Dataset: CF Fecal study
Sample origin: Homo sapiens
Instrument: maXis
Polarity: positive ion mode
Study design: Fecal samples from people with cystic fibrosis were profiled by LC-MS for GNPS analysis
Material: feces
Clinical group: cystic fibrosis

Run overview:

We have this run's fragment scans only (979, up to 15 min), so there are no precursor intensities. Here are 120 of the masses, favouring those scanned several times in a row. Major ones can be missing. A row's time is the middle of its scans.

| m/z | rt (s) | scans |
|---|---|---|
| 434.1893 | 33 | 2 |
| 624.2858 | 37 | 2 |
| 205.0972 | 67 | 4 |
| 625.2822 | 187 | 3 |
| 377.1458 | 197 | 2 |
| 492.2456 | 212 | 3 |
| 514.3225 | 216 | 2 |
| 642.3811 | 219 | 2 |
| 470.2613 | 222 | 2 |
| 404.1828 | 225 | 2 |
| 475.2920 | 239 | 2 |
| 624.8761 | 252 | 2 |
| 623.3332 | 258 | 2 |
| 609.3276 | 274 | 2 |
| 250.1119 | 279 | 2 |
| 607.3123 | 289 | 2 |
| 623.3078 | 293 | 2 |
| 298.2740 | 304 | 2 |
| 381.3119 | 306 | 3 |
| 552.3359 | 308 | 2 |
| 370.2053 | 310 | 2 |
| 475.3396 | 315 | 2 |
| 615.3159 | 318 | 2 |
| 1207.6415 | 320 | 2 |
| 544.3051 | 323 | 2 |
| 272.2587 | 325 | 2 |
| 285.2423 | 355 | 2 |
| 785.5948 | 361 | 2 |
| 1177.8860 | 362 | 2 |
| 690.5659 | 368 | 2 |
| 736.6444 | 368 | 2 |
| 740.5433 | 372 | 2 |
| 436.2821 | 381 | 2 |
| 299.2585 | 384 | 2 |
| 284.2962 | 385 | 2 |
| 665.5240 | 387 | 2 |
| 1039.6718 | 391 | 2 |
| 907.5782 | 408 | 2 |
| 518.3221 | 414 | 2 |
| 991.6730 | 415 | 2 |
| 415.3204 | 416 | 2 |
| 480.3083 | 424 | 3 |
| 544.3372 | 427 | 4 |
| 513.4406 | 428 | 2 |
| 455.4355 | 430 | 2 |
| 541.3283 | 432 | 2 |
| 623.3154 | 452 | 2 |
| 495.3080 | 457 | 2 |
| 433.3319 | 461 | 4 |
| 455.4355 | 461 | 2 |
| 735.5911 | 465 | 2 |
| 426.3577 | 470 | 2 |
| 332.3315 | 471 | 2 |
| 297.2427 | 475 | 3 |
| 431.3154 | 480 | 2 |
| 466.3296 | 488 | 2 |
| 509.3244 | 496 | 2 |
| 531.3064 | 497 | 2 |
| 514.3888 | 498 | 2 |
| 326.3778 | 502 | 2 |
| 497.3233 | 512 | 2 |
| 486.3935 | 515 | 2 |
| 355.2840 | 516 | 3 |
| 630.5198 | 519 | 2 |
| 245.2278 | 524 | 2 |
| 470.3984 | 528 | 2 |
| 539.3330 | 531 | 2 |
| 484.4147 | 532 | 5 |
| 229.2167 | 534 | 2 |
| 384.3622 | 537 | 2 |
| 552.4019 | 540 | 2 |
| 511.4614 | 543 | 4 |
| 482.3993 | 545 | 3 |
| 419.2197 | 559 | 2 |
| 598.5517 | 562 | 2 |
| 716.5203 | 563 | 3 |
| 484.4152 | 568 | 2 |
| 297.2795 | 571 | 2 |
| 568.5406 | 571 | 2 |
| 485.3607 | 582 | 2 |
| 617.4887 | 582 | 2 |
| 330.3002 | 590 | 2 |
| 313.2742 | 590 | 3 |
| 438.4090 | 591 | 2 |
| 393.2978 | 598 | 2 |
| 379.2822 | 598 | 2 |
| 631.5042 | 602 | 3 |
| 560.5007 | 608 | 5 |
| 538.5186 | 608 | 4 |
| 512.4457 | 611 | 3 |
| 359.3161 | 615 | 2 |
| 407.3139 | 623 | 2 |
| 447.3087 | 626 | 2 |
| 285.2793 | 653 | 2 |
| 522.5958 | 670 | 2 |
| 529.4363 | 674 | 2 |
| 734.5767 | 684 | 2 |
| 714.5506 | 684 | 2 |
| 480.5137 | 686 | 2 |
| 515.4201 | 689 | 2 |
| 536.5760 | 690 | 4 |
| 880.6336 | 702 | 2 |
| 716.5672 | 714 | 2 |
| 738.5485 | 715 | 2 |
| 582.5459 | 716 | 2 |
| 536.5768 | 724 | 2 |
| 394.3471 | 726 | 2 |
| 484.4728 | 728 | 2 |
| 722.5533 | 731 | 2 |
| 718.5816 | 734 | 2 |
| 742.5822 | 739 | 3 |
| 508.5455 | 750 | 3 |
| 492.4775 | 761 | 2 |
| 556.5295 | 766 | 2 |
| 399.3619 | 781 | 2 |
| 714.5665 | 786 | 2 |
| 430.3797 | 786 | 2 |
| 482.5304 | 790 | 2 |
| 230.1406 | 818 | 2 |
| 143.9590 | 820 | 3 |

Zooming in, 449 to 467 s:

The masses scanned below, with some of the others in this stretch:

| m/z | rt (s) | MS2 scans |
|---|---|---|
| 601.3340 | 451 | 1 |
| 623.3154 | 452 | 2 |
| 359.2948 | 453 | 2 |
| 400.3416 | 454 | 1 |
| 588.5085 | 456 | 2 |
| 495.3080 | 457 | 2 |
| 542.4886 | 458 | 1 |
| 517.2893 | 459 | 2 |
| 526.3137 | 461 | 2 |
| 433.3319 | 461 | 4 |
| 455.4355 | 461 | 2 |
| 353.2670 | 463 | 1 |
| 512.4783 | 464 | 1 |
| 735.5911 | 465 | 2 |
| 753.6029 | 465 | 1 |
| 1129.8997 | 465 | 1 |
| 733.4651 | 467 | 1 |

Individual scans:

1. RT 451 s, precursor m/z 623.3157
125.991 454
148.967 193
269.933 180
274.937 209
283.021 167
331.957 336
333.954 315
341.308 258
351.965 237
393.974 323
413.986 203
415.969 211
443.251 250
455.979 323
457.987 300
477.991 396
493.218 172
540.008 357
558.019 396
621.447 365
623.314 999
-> Best ion formula, uncertain: C27H53NaO12P+. A better scan would help confirm this.

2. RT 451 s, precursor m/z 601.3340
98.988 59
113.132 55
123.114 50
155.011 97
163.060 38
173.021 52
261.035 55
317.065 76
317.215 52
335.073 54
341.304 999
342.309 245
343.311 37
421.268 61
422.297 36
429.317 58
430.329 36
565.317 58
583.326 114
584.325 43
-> Probably LPI 18:0, C27H53O12P, as [M+H]+. Confidence 0.78.
Peak formulas, by exact mass: 113.132 C8H17+ | 155.011 C3H8O5P+ | 173.021 C3H10O6P+ | 335.073 C9H20O11P+ | 341.304 C21H41O3+ | 565.317 C27H50O10P+ (loss of 2 H2O) | 583.326 C27H52O11P+ (loss of H2O)

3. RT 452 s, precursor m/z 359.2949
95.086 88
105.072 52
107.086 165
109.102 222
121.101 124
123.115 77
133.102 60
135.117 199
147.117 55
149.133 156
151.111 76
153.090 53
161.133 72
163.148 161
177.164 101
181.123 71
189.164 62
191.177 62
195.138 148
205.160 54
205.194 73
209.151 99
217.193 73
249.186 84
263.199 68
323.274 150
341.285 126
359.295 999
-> [M+H-H2O]+ of C24H40O3; a weak lead is Lithocholic acid, CC(CCC(=O)O)C1CCC2C3CCC4CC(O)CCC4(C)C3CCC12C or something close to it. Confidence 0.53. Class: Steroids and steroid derivatives.
Peak formulas, by exact mass: 95.086 C7H11+ | 107.086 C8H11+ | 109.102 C8H13+ | 121.101 C9H13+ | 133.102 C10H13+ | 135.117 C10H15+ | 147.117 C11H15+ | 149.133 C11H17+ | 153.090 C9H13O2+ | 161.133 C12H17+ | 163.148 C12H19+ | 177.164 C13H21+ | 181.123 C11H17O2+ | 189.164 C14H21+ | 195.138 C12H19O2+ | 205.160 C14H21O+ | 205.194 C15H25+ | 249.186 C16H25O2+ | 323.274 C24H35+ (loss of 2 H2O) | 341.285 C24H37O+ (loss of H2O) | 359.295 C24H39O2+ precursor
Possible structures for C24H40O3 [M+H-H2O]+ (probability): Lithocholic acid, CC(CCC(=O)O)C1CCC2C3CCC4CC(O)CCC4(C)C3CCC12C 47% | CC(CCC(=O)O)C1CCC2C3CCC4CCCC(O)C4(C)C3CCC12C 4% | CC(CCC1CCC2C3CCC4CC(O)CCC4(C)C3CCC12C)C(=O)O 3% | something else 46%

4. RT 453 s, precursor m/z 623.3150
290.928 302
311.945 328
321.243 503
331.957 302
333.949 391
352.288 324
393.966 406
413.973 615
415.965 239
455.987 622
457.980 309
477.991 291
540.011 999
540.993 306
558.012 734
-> Comes out with scan 2, and together they fit one molecule, C27H53O12P, as [M+H]+ there and [M+Na]+ here. The ion is then C27H53NaO12P+.

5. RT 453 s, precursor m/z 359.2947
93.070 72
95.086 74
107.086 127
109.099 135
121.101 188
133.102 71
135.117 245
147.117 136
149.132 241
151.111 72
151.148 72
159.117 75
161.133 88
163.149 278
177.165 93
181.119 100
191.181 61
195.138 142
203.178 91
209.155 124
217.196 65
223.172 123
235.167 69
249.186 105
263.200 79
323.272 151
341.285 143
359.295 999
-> Composition C24H39O2+; not identified further. Confidence 1.00. Class: Steroids and steroid derivatives.
Peak formulas, by exact mass: 93.070 C7H9+ | 95.086 C7H11+ | 107.086 C8H11+ | 121.101 C9H13+ | 133.102 C10H13+ | 135.117 C10H15+ | 147.117 C11H15+ | 149.132 C11H17+ | 151.111 C10H15O+ | 151.148 C11H19+ | 159.117 C12H15+ | 161.133 C12H17+ | 163.149 C12H19+ | 177.165 C13H21+ | 195.138 C12H19O2+ | 203.178 C15H23+ | 209.155 C13H21O2+ | 217.196 C16H25+ | 249.186 C16H25O2+ | 263.200 C17H27O2+ (loss of C7H12) | 323.272 C24H35+ (loss of 2 H2O) | 341.285 C24H37O+ (loss of H2O) | 359.295 C24H39O2+ precursor

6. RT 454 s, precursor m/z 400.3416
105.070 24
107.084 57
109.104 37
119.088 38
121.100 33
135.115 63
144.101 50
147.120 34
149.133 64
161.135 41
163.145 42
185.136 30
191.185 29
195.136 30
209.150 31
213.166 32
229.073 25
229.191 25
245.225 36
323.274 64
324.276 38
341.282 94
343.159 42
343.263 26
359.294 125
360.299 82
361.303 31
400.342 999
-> Composition C23H46NO4+; not identified further.

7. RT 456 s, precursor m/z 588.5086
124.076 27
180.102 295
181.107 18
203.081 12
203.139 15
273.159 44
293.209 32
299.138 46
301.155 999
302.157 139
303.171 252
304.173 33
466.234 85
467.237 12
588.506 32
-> Tentative formulas, best first: C36H66N3O3+ 0.09. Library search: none.

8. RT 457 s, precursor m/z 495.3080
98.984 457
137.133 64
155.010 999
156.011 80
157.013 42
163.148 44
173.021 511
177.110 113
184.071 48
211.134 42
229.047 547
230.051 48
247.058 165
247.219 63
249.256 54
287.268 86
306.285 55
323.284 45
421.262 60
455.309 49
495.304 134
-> Probably LPG O-18:2, C24H47O8P, as [M+H]+. Confidence 0.72.
Peak formulas, by exact mass: 98.984 H4O4P+ | 137.133 C10H17+ | 155.010 C3H8O5P+ | 163.148 C12H19+ | 173.021 C3H10O6P+ | 211.134 C12H19O3+ | 229.047 C6H14O7P+ | 247.058 C6H16O8P+ | 249.256 C18H33+ | 495.304 C24H48O8P+ precursor

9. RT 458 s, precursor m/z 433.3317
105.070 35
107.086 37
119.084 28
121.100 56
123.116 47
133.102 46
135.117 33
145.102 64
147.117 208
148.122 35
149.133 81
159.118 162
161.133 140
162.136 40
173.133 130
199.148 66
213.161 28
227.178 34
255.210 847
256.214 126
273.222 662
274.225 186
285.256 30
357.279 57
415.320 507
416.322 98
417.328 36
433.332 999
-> Composition C27H45O4+; not identified further. Confidence 1.00.
Peak formulas, by exact mass: 105.070 C8H9+ | 107.086 C8H11+ | 121.100 C9H13+ | 123.116 C9H15+ | 133.102 C10H13+ | 145.102 C11H13+ | 147.117 C11H15+ | 149.133 C11H17+ | 161.133 C12H17+ | 173.133 C13H17+ | 199.148 C15H19+ | 255.210 C19H27+ | 273.222 C19H29O+ | 357.279 C24H37O2+ (loss of C3H8O2) | 415.320 C27H43O3+ (loss of H2O) | 433.332 C27H45O4+ precursor

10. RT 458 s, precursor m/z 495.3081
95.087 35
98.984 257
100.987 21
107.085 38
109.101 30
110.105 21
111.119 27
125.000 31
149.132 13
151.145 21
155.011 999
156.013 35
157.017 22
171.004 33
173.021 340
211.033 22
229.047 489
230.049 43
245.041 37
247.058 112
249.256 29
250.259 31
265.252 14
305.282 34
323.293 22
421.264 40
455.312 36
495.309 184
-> Probably LPG O-18:2, C24H47O8P, as [M+H]+. Confidence 0.74.
Peak formulas, by exact mass: 98.984 H4O4P+ | 155.011 C3H8O5P+ | 173.021 C3H10O6P+ | 229.047 C6H14O7P+ | 247.058 C6H16O8P+ | 495.309 C24H48O8P+ precursor

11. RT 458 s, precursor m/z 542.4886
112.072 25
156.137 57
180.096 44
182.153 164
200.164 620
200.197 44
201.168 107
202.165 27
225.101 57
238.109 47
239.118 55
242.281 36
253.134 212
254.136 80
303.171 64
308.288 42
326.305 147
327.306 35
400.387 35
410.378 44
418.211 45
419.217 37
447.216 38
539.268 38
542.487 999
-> Tentative formulas, best first: C31H64N3O4+ 0.08. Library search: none.

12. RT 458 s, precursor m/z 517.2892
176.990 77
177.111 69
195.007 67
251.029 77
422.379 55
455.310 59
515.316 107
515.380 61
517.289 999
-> Elutes with scan 8, and together they fit one molecule, C24H47O8P, as [M+H]+ there and [M+Na]+ here. The ion is then C24H47NaO8P+.

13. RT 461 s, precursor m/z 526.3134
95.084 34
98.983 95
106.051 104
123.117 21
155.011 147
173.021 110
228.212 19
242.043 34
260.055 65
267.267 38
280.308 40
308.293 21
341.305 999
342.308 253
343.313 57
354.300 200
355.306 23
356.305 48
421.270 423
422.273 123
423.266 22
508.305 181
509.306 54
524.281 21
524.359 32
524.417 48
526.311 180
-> Probably LPS 18:0, C24H48NO9P, as [M+H]+. Confidence 0.75.
Peak formulas, by exact mass: 98.983 H4O4P+ | 155.011 C3H8O5P+ | 173.021 C3H10O6P+ | 341.305 C21H41O3+ | 354.300 C21H40NO3+ | 421.270 C21H42O6P+ | 508.305 C24H47NO8P+ (loss of H2O) | 526.311 C24H49NO9P+ precursor

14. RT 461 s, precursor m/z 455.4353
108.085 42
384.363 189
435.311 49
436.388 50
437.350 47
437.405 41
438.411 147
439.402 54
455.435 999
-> Best ion formula, uncertain: C31H55N2+. A better scan would help confirm this. Confidence 0.74.
Peak formulas, by exact mass: 384.363 C27H46N+ (loss of C4H9N) | 438.411 C31H52N+ (loss of NH3) | 439.402 C30H51N2+ (loss of CH4) | 455.435 C31H55N2+ precursor

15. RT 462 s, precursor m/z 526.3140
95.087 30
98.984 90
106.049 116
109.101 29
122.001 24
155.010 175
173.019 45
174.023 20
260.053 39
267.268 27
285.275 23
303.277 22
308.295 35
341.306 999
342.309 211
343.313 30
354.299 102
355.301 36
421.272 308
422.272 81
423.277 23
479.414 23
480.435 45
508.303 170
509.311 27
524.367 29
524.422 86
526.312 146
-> Probably LPS 18:0, C24H48NO9P, as [M+H]+. Confidence 0.75.
Peak formulas, by exact mass: 98.984 H4O4P+ | 106.049 C3H8NO3+ | 155.010 C3H8O5P+ | 341.306 C21H41O3+ | 354.299 C21H40NO3+ | 421.272 C21H42O6P+ | 508.303 C24H47NO8P+ (loss of H2O) | 526.312 C24H49NO9P+ precursor

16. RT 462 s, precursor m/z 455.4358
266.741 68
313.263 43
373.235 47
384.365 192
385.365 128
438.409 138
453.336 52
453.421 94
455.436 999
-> Best ion formula, uncertain: C31H55N2+.

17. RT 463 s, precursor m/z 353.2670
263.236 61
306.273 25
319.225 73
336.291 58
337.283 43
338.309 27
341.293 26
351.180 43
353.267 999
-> Best ion formula, uncertain: C19H38NaO4+. A better scan would help confirm this.

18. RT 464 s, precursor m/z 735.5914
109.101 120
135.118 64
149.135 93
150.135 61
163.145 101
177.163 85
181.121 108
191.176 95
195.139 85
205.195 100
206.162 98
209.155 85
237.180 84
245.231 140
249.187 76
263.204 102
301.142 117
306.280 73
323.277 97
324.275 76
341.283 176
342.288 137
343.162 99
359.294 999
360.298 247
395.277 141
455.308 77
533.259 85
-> [M+H]+ of C48H78O5; a weak lead is CC(CCC(=O)OC1CCC2(C)C(CCC3C2CCC2(C)C(C(C)CCC(=O)O)CCC32)C1)C1CCC2C3CCC4CC(O)CCC4(C)C3CCC12C or something close to it. Confidence 0.51. Class: Steroids and steroid derivatives. A better scan would help confirm this.
Peak formulas, by exact mass: 109.101 C8H13+ | 177.163 C13H21+ | 195.139 C12H19O2+ | 205.195 C15H25+ | 209.155 C13H21O2+ | 301.142 C18H21O4+ | 341.283 C24H37O+ | 359.294 C24H39O2+ | 395.277 C23H39O5+
Possible structures for C48H78O5 [M+H]+ (probability): CC(CCC(=O)OC1CCC2(C)C(CCC3C2CCC2(C)C(C(C)CCC(=O)O)CCC32)C1)C1CCC2C3CCC4CC(O)CCC4(C)C3CCC12C 17% | CC(CCC(=O)OC(=O)CCC(C)C1CCC2C3CCC4CC(O)CCC4(C)C3CCC12C)C1CCC2C3CCC4CC(O)CCC4(C)C3CCC12C 9% | something else 74%

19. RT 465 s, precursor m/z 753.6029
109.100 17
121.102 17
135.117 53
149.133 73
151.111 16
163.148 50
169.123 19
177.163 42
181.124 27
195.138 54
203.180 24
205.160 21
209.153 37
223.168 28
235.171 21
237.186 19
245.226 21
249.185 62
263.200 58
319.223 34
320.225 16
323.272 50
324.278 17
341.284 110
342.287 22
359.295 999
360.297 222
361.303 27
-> Composition C48H81O6+; not identified further. Confidence 1.00. Class: Steroids and steroid derivatives.
Peak formulas, by exact mass: 135.117 C10H15+ | 149.133 C11H17+ | 163.148 C12H19+ | 177.163 C13H21+ | 195.138 C12H19O2+ | 249.185 C16H25O2+ | 263.200 C17H27O2+ | 323.272 C24H35+ | 341.284 C24H37O+ | 359.295 C24H39O2+

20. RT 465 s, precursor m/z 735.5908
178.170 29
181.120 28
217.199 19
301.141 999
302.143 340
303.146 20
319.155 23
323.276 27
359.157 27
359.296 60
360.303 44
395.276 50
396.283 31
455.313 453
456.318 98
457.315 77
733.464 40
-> Best ion formula, uncertain: C48H79O5+. A better scan would help confirm this.

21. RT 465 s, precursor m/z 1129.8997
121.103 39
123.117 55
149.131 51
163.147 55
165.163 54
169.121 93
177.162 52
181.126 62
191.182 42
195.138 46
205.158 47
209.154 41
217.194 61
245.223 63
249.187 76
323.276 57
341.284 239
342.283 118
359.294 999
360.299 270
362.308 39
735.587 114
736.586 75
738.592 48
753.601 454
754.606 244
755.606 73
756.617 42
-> Fragments with one fitting formula: 165.163 C12H21+, 123.117 C9H15+. No confident formula. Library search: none.

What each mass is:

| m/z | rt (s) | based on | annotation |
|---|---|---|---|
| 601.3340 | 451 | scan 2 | likely LPI 18:0, C27H53O12P [M+H]+ |
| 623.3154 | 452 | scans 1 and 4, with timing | probably [M+Na]+ of the molecule that gives 601.3340 (likely LPI 18:0) |
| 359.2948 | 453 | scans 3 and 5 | tentatively Lithocholic acid or an isomer, C24H40O3 [M+H-H2O]+ |
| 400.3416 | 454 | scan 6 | probably C23H46NO4+ |
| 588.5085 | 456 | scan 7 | unassigned |
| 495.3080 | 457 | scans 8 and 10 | likely LPG O-18:2, C24H47O8P [M+H]+ |
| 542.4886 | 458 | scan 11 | unassigned |
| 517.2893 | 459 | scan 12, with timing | probably [M+Na]+ of the molecule that gives 495.3080 (likely LPG O-18:2) |
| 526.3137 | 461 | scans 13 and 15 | likely LPS 18:0, C24H48NO9P [M+H]+ |
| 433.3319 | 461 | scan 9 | C27H45O4+ |
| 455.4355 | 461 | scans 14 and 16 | tentatively C31H55N2+ |
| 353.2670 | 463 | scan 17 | tentatively C19H38NaO4+ |
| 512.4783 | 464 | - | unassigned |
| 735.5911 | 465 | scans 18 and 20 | tentatively CC(CCC(=O)OC1CCC2(C)C(CCC3C2CCC2(C)C(C(C)CCC(=O)O)CCC32)C1)C1CCC2C3CCC4CC(O)CCC4(C)C3CCC12C or an isomer, C48H78O5 [M+H]+ |
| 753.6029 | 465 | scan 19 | C48H81O6+ |
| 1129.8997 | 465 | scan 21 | unassigned |
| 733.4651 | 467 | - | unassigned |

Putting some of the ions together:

- At 451 s, 2 masses probably come from one molecule, likely LPI 18:0 (C27H53O12P): 601.3340 [M+H]+ and 623.3154 [M+Na]+.
- At 457 s, 2 masses probably come from one molecule, likely LPG O-18:2 (C24H47O8P): 495.3080 [M+H]+ and 517.2893 [M+Na]+.